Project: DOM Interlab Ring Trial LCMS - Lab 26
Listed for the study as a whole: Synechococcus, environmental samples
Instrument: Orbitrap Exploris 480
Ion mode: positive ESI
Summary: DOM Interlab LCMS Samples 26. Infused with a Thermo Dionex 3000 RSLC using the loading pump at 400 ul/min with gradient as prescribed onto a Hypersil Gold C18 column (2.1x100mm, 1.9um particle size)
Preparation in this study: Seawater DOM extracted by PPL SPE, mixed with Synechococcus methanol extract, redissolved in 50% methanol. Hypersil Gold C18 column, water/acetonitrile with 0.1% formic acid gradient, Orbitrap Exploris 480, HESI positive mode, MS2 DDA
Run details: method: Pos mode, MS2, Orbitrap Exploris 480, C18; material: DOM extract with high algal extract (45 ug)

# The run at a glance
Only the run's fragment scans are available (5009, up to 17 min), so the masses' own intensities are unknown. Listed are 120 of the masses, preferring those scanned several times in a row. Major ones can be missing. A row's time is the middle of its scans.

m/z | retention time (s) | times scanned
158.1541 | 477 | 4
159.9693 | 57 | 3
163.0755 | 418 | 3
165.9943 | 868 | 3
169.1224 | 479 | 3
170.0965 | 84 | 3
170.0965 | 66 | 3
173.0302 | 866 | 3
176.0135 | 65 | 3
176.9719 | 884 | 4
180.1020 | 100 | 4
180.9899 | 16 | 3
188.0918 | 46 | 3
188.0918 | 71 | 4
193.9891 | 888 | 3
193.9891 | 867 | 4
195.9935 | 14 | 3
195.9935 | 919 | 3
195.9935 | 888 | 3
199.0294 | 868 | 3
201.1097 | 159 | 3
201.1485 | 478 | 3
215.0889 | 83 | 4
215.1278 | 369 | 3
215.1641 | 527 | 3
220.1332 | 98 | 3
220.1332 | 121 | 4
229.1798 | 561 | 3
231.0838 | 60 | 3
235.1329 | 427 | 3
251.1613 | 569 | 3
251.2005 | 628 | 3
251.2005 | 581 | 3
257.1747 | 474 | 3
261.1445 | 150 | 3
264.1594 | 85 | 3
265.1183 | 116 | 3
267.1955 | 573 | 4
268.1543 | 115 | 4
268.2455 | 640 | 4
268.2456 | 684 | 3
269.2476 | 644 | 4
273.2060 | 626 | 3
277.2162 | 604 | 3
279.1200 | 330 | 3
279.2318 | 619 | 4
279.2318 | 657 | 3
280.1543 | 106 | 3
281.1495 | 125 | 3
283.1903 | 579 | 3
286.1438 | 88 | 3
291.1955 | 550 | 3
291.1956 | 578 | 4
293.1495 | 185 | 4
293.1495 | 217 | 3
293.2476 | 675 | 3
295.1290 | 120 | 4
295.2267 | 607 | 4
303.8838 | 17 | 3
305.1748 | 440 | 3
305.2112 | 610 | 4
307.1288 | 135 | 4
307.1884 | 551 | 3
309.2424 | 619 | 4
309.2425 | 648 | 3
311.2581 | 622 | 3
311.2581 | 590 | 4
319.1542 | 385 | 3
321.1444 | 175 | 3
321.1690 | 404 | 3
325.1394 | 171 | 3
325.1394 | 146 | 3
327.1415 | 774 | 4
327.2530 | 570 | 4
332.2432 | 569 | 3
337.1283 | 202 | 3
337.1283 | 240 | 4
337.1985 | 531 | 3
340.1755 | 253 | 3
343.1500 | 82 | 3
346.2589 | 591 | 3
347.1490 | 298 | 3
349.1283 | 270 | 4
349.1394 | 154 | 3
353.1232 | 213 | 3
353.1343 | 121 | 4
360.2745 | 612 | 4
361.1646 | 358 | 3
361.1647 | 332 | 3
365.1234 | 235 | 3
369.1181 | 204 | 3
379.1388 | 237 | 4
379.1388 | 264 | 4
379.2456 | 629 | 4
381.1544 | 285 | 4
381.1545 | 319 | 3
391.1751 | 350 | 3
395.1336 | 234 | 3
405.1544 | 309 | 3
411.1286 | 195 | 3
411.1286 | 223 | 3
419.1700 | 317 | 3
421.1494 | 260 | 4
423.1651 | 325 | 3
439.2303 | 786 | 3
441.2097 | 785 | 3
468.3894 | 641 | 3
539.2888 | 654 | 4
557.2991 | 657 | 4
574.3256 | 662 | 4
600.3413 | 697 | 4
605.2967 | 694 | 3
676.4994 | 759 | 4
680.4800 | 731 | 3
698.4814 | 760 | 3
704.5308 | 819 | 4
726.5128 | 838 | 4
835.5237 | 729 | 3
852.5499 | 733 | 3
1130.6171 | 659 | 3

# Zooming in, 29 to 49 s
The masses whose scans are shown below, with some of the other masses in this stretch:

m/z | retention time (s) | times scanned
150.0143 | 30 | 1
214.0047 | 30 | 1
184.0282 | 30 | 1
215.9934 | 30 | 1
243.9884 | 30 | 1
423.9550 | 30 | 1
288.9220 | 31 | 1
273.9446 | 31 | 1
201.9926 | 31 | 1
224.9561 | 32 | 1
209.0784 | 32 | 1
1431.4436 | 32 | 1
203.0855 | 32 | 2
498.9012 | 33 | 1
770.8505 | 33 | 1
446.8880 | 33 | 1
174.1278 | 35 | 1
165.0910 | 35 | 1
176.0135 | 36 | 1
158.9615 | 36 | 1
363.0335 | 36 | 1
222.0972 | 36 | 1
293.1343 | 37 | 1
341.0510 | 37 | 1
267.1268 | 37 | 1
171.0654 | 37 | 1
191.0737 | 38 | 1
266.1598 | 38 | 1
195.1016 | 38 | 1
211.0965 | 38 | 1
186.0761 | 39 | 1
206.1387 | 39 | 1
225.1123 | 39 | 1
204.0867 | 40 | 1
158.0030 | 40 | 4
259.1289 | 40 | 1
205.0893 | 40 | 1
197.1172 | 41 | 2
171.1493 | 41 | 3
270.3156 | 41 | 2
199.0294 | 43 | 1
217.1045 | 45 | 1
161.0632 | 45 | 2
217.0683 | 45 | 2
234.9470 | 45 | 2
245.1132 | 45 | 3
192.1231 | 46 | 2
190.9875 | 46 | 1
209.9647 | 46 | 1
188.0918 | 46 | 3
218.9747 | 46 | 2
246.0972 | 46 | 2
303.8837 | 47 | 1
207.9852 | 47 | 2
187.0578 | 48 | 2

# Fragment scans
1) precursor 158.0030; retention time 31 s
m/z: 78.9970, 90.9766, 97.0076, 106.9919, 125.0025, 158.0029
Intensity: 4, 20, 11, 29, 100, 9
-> Reads as inorganic or metal-containing ion. A better scan would help confirm this. (p = 0.77)

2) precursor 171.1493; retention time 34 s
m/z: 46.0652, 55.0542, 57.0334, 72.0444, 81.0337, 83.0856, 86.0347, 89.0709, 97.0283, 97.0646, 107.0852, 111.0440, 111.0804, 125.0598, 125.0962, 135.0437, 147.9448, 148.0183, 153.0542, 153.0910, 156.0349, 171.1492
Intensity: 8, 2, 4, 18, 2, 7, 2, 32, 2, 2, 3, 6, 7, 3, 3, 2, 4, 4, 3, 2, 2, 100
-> C9H19N2O+; most likely C9H18N2O as [M+H]+. No structure assigned. (p = 0.96).
Structure candidates for C9H18N2O [M+H]+, most likely first:
  3-Cyclohexyl-1,1-dimethylurea, CN(C)C(=O)NC1CCCCC1, p=0.44
  something else, p=0.56
Peaks:
  171.1492: precursor
  125.0962: C8H13O+ (loss of CH6N2)
  111.0804: C7H11O+ (loss of C2H8N2)
  107.0852: C8H11+
  97.0646: C6H9O+ (loss of C3H10N2)
  89.0709: C3H9N2O+ (loss of C6H10)
  83.0856: C6H11+ (loss of C3H8N2O)
  81.0337: C5H5O+
  72.0444: C3H6NO+ (loss of C6H13N)
  57.0334: C3H5O+
  55.0542: C4H7+
  46.0652: C2H8N+

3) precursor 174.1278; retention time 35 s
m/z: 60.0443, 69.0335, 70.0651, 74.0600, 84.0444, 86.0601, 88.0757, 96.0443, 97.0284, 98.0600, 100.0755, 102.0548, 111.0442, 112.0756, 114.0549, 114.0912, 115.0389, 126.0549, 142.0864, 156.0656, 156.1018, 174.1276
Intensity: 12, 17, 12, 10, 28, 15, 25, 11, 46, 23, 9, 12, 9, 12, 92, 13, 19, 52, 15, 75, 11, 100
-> Ion formula probably C12H16N+. Much of the strong signal is not assigned to this ion.

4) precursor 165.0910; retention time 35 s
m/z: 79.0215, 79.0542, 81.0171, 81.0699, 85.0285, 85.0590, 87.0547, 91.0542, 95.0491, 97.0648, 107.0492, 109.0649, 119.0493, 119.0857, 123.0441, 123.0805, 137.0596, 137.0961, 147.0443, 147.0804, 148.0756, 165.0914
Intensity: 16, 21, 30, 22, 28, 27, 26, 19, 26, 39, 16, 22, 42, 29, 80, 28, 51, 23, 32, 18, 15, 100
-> The ion is C10H13O2+. (p = 1.00).
Structure candidates for C10H12O2 [M+H]+, most likely first:
  hinokitiol, CC(C)c1cccc(=O)c(O)c1, p=0.12
  something else, p=0.88
Peaks:
  165.0914: precursor
  147.0804: C10H11O+ (loss of H2O)
  137.0961: C9H13O+ (loss of CO)
  137.0596: C8H9O2+ (loss of C2H4)
  123.0441: C7H7O2+ (loss of C3H6)
  119.0857: C9H11+ (loss of CH2O2)
  119.0493: C8H7O+ (loss of C2H6O)
  109.0649: C7H9O+ (loss of C3H4O)
  107.0492: C7H7O+ (loss of C3H6O)
  97.0648: C6H9O+ (loss of C4H4O)
  95.0491: C6H7O+ (loss of C4H6O)
  91.0542: C7H7+ (loss of C3H6O2)
  85.0285: C4H5O2+ (loss of C6H8)
  81.0699: C6H9+ (loss of C4H4O2)
  79.0542: C6H7+ (loss of C4H6O2)

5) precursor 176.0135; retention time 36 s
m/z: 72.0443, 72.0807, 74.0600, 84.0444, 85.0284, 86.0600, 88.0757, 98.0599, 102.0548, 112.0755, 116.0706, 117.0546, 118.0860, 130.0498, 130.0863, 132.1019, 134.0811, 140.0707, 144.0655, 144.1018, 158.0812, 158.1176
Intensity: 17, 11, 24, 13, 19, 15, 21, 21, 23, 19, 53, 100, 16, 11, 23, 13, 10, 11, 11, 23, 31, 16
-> Small ions: 85.0284 C4H5O2+, 84.0444 C4H6NO+, 72.0443 C3H6NO+. No confident formula. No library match.

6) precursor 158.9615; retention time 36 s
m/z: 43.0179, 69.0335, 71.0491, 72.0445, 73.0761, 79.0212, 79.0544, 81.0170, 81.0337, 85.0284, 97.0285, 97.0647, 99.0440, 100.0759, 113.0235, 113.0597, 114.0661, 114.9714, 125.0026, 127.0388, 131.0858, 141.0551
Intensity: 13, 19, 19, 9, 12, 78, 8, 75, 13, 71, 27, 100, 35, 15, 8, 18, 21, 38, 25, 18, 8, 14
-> Reads as salt cluster ion. A better scan would help confirm this. (p = 0.91)

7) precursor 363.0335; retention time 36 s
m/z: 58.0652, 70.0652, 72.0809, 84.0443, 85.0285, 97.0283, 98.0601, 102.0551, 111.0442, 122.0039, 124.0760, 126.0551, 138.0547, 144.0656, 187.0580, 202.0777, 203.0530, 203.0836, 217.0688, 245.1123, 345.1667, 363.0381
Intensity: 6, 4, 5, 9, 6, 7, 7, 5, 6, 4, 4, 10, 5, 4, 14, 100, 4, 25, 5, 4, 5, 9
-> Small ions: 126.0551 C6H8NO2+, 111.0442 C6H7O2+, 98.0601 C5H8NO+, 97.0283 C5H5O2+, 85.0285 C4H5O2+, 84.0443 C4H6NO+, 58.0652 C3H8N+. No confident formula. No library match.

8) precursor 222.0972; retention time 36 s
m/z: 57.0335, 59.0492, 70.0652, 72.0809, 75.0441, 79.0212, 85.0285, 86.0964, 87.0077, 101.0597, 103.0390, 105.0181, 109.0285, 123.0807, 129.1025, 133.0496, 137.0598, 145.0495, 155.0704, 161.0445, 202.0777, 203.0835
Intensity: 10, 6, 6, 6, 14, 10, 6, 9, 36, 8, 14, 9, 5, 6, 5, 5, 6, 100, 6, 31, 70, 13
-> C8H16NO6+; most likely C8H12O6 as [M+NH4]+. No structure assigned. (p = 0.98).
Peaks:
  161.0445: C6H9O5+ (loss of C2H7NO)
  145.0495: C6H9O4+ (loss of C2H7NO2)
  133.0496: C5H9O4+ (loss of C3H7NO2)
  109.0285: C6H5O2+
  105.0181: C3H5O4+
  103.0390: C4H7O3+
  101.0597: C5H9O2+
  87.0077: C3H3O3+
  85.0285: C4H5O2+
  75.0441: C3H7O2+
  59.0492: C3H7O+
  57.0335: C3H5O+

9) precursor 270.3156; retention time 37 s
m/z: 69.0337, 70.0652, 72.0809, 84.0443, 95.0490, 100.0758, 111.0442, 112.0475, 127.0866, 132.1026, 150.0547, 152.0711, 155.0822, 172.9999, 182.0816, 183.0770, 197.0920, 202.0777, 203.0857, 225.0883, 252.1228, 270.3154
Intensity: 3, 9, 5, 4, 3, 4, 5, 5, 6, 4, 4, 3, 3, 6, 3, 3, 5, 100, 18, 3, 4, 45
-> Ion formula probably C18H40N+.

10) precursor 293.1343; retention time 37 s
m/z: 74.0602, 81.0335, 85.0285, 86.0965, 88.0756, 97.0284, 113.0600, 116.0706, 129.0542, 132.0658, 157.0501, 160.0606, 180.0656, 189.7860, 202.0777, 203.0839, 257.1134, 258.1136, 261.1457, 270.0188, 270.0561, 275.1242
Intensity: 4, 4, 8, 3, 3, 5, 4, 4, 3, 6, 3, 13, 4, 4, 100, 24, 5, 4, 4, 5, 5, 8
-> Small ions: 160.0606 C6H10NO4+, 132.0658 C5H10NO3+, 85.0285 C4H5O2+. No confident formula. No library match.

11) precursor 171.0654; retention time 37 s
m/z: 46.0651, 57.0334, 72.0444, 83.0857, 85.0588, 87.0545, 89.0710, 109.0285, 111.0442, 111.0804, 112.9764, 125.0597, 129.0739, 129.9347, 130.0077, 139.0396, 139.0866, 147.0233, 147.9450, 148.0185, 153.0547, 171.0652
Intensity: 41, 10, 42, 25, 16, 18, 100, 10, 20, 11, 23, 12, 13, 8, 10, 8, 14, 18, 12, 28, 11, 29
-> Ion formula probably C8H11O4+. This ion alone may not settle the call.

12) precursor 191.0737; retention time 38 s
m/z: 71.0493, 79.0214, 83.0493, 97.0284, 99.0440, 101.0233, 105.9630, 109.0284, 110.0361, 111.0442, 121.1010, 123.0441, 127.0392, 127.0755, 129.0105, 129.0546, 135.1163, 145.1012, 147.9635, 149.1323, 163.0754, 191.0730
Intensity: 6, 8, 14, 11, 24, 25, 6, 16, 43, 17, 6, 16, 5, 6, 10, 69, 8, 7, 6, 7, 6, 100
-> Ranked ion formulas (unconfirmed): C8H15O3S+, score 0.71. If C8H15O3S+: fragment formulas: 129.0546 C6H9O3+, 127.0755 C7H11O2+, 127.0392 C6H7O3+, 123.0441 C7H7O2+, 111.0442 C6H7O2+, 109.0284 C6H5O2+, 101.0233 C4H5O3+, 99.0440 C5H7O2+, 97.0284 C5H5O2+, 83.0493 C5H7O+, 79.0214 C2H7OS+, 71.0493 C4H7O+. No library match.

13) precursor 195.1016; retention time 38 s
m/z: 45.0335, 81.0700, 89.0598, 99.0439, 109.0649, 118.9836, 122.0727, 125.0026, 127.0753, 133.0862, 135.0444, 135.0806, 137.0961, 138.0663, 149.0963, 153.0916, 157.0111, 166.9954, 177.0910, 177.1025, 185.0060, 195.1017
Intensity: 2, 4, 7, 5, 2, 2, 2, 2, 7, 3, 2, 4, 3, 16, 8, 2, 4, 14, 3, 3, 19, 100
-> C11H15O3+; most likely C11H14O3 as [M+H]+. No structure assigned.

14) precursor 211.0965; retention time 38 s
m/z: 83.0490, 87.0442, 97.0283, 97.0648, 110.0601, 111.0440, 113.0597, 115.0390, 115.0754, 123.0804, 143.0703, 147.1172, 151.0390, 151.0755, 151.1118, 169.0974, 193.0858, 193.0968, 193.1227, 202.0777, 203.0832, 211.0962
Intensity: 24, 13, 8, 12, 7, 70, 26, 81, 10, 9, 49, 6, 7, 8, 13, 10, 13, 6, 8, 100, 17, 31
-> The ion is C11H15O4+. (p = 0.97).
Peaks:
  211.0962: precursor
  193.0858: C11H13O3+ (loss of H2O)
  151.0755: C9H11O2+ (loss of C2H4O2)
  151.0390: C8H7O3+ (loss of C3H8O)
  143.0703: C7H11O3+ (loss of C4H4O)
  115.0754: C6H11O2+ (loss of C5H4O2)
  115.0390: C5H7O3+ (loss of C6H8O)
  113.0597: C6H9O2+ (loss of C5H6O2)
  111.0440: C6H7O2+
  97.0648: C6H9O+
  97.0283: C5H5O2+
  87.0442: C4H7O2+
  83.0490: C5H7O+

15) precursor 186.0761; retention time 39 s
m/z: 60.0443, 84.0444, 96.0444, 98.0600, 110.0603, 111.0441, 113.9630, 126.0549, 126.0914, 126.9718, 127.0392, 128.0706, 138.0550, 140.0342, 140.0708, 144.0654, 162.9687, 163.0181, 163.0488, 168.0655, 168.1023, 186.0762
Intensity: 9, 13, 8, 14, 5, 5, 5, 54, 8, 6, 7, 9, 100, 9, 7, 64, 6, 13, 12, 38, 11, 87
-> The ion is C8H12NO4+. (p = 1.00). Class: Organooxygen compounds.
Peaks:
  186.0762: precursor
  168.0655: C8H10NO3+ (loss of H2O)
  144.0654: C6H10NO3+ (loss of C2H2O)
  140.0708: C7H10NO2+ (loss of CH2O2)
  140.0342: C6H6NO3+ (loss of C2H6O)
  138.0550: C7H8NO2+ (loss of CH4O2)
  128.0706: C6H10NO2+ (loss of C2H2O2)
  127.0392: C6H7O3+ (loss of C2H5NO)
  126.0549: C6H8NO2+ (loss of C2H4O2)
  111.0441: C6H7O2+ (loss of C2H5NO2)
  110.0603: C6H8NO+ (loss of C2H4O3)
  98.0600: C5H8NO+ (loss of C3H4O3)
  96.0444: C5H6NO+ (loss of C3H6O3)
  84.0444: C4H6NO+
  60.0443: C2H6NO+

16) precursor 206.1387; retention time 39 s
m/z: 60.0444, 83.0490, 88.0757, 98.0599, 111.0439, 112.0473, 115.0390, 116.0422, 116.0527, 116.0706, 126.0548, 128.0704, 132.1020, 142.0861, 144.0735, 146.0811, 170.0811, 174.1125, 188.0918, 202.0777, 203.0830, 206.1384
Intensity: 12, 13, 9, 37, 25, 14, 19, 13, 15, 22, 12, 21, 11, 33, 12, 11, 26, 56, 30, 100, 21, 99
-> Ion formula probably C9H20NO4+. (p = 0.72).
Peaks:
  206.1384: precursor
  174.1125: C8H16NO3+ (loss of CH4O)
  146.0811: C6H12NO3+ (loss of C3H8O)
  142.0861: C7H12NO2+
  132.1020: C6H14NO2+ (loss of C3H6O2)
  128.0704: C6H10NO2+
  126.0548: C6H8NO2+
  116.0706: C5H10NO2+ (loss of C4H10O2)
  111.0439: C6H7O2+
  98.0599: C5H8NO+
  88.0757: C4H10NO+
  83.0490: C5H7O+
  60.0444: C2H6NO+

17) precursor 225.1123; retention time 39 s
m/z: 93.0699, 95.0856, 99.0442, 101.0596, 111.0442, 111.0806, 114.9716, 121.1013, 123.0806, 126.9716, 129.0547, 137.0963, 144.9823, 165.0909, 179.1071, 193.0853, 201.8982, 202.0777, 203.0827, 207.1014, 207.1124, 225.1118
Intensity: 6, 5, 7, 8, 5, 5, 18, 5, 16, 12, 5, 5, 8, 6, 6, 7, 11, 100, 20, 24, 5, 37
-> Ion formula probably C12H17O4+. Much of the strong signal is not assigned to this ion.

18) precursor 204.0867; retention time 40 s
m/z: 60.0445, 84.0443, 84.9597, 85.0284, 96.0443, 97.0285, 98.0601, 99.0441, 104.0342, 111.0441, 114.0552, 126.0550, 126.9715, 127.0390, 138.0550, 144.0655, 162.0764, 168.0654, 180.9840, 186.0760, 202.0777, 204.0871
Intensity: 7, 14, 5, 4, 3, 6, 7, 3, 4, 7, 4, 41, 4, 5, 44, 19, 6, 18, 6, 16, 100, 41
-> The ion is C8H14NO5+. (p = 0.95).
Peaks:
  204.0871: precursor
  186.0760: C8H12NO4+ (loss of H2O)
  168.0654: C8H10NO3+ (loss of 2 H2O)
  162.0764: C6H12NO4+ (loss of C2H2O)
  144.0655: C6H10NO3+ (loss of C2H4O2)
  138.0550: C7H8NO2+
  127.0390: C6H7O3+ (loss of C2H7NO2)
  126.0550: C6H8NO2+ (loss of C2H6O3)
  114.0552: C5H8NO2+ (loss of C3H6O3)
  111.0441: C6H7O2+ (loss of C2H7NO3)
  104.0342: C3H6NO3+
  98.0601: C5H8NO+
  97.0285: C5H5O2+
  84.0443: C4H6NO+
  60.0445: C2H6NO+

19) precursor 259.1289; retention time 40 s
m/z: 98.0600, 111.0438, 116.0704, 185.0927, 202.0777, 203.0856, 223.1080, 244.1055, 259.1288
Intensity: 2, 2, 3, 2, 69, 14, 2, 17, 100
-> The ion is C11H19N2O5+. This ion alone may not settle the call.

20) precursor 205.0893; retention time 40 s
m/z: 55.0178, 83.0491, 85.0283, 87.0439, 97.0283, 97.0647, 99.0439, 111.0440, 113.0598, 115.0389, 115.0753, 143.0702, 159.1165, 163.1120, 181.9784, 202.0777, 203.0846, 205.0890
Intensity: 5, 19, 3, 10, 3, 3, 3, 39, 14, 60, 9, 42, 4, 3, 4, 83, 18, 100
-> Small ions: 143.0702 C7H11O3+, 115.0753 C6H11O2+, 115.0389 C5H7O3+, 113.0598 C6H9O2+, 87.0439 C4H7O2+, 83.0491 C5H7O+, 55.0178 C3H3O+. No confident formula. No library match.

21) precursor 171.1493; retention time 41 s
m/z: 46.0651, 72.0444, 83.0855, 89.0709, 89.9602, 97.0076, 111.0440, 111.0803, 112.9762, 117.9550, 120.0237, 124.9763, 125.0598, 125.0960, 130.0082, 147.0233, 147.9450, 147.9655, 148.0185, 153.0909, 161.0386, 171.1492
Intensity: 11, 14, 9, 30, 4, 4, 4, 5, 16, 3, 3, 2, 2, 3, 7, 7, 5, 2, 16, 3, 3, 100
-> C9H19N2O+; most likely C9H18N2O as [M+H]+. No structure assigned. (p = 0.80).
Peaks:
  171.1492: precursor
  125.0960: C8H13O+ (loss of CH6N2)
  111.0803: C7H11O+ (loss of C2H8N2)
  89.0709: C3H9N2O+ (loss of C6H10)
  83.0855: C6H11+ (loss of C3H8N2O)
  72.0444: C3H6NO+ (loss of C6H13N)
  46.0651: C2H8N+

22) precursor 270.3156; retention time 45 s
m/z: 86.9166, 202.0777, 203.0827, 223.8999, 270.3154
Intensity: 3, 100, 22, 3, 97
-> Ion formula probably C18H40N+. A better scan would help confirm this. Much of the strong signal is not assigned to this ion.

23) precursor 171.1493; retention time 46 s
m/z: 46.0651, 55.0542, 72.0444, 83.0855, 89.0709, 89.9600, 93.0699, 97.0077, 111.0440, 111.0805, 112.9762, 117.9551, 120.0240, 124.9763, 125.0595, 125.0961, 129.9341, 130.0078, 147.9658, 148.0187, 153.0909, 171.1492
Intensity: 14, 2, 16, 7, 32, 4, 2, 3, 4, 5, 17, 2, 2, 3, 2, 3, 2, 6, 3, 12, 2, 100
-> C9H19N2O+; most likely C9H18N2O as [M+H]+. No structure assigned. (p = 0.90).
Peaks:
  171.1492: precursor
  125.0961: C8H13O+ (loss of CH6N2)
  111.0805: C7H11O+ (loss of C2H8N2)
  93.0699: C7H9+
  89.0709: C3H9N2O+ (loss of C6H10)
  83.0855: C6H11+ (loss of C3H8N2O)
  72.0444: C3H6NO+ (loss of C6H13N)
  55.0542: C4H7+
  46.0651: C2H8N+

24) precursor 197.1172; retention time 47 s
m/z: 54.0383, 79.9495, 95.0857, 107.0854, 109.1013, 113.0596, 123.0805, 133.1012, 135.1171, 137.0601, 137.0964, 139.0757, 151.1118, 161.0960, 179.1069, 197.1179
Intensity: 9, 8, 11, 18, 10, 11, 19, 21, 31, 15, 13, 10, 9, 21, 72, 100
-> [M+H]+ of C11H16O3; best candidate, uncertain: Loliolide, CC1(C)CC(O)CC2(C)OC(=O)C=C12. (p = 0.62). Class: Benzofurans.
Structure candidates for C11H16O3 [M+H]+, most likely first:
  Loliolide, CC1(C)CC(O)CC2(C)OC(=O)C=C12, p=0.62
  something else, p=0.38
Peaks:
  197.1179: precursor
  179.1069: C11H15O2+ (loss of H2O)
  161.0960: C11H13O+ (loss of 2 H2O)
  151.1118: C10H15O+ (loss of CH2O2)
  139.0757: C8H11O2+ (loss of C3H6O)
  137.0964: C9H13O+ (loss of C2H4O2)
  137.0601: C8H9O2+ (loss of C3H8O)
  135.1171: C10H15+ (loss of CH2O3)
  133.1012: C10H13+ (loss of CH2O2 + H2O)
  113.0596: C6H9O2+ (loss of C5H8O)
  109.1013: C8H13+ (loss of C3H4O3)
  107.0854: C8H11+ (loss of C3H6O3)
  95.0857: C7H11+

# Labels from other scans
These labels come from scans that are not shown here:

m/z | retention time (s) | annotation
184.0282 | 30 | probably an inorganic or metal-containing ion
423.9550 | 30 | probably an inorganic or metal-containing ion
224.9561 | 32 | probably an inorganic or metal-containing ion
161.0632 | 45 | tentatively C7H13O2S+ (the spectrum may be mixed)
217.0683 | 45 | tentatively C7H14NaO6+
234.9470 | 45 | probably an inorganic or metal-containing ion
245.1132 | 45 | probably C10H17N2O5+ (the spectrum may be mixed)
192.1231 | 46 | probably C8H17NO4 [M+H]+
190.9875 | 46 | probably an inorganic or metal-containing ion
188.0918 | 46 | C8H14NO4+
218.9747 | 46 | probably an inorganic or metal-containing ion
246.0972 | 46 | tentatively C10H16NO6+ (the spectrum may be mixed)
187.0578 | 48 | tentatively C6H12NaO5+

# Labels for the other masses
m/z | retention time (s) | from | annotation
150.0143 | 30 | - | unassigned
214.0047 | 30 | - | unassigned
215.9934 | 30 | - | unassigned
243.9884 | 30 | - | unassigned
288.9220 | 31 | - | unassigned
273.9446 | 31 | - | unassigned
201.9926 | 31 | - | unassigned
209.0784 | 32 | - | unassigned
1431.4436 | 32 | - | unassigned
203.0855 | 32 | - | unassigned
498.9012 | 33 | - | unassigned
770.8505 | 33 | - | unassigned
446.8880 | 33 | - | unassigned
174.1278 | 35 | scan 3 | tentatively C12H16N+ (the spectrum may be mixed)
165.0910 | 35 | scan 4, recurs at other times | C10H13O2+ (perhaps background, or a peak's tail)
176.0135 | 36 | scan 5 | unassigned
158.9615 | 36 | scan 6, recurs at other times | probably a salt cluster ion (perhaps background, or a peak's tail)
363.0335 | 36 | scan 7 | unassigned
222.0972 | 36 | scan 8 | probably C8H12O6 [M+NH4]+
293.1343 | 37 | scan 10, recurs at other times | unassigned (perhaps background, or a peak's tail)
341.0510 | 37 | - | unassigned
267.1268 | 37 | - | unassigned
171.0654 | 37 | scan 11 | tentatively C8H11O4+
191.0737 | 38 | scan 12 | unassigned
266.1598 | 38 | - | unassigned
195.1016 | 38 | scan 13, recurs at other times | probably C11H14O3 [M+H]+ (perhaps background, or a peak's tail)
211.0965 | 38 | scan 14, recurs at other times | C11H15O4+ (perhaps background, or a peak's tail)
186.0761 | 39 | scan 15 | C8H12NO4+
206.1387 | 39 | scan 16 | tentatively C9H20NO4+
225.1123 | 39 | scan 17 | tentatively C12H17O4+ (the spectrum may be mixed)
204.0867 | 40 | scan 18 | C8H14NO5+
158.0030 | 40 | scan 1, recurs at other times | probably an inorganic or metal-containing ion (perhaps background, or a peak's tail)
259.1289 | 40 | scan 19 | probably C11H19N2O5+
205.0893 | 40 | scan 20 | unassigned
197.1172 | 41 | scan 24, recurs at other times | tentatively Loliolide, C11H16O3 [M+H]+ (perhaps background, or a peak's tail)
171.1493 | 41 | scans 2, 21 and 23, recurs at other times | probably C9H18N2O [M+H]+ (perhaps background, or a peak's tail)
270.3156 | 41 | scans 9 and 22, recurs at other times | tentatively C18H40N+ (perhaps background, or a peak's tail)
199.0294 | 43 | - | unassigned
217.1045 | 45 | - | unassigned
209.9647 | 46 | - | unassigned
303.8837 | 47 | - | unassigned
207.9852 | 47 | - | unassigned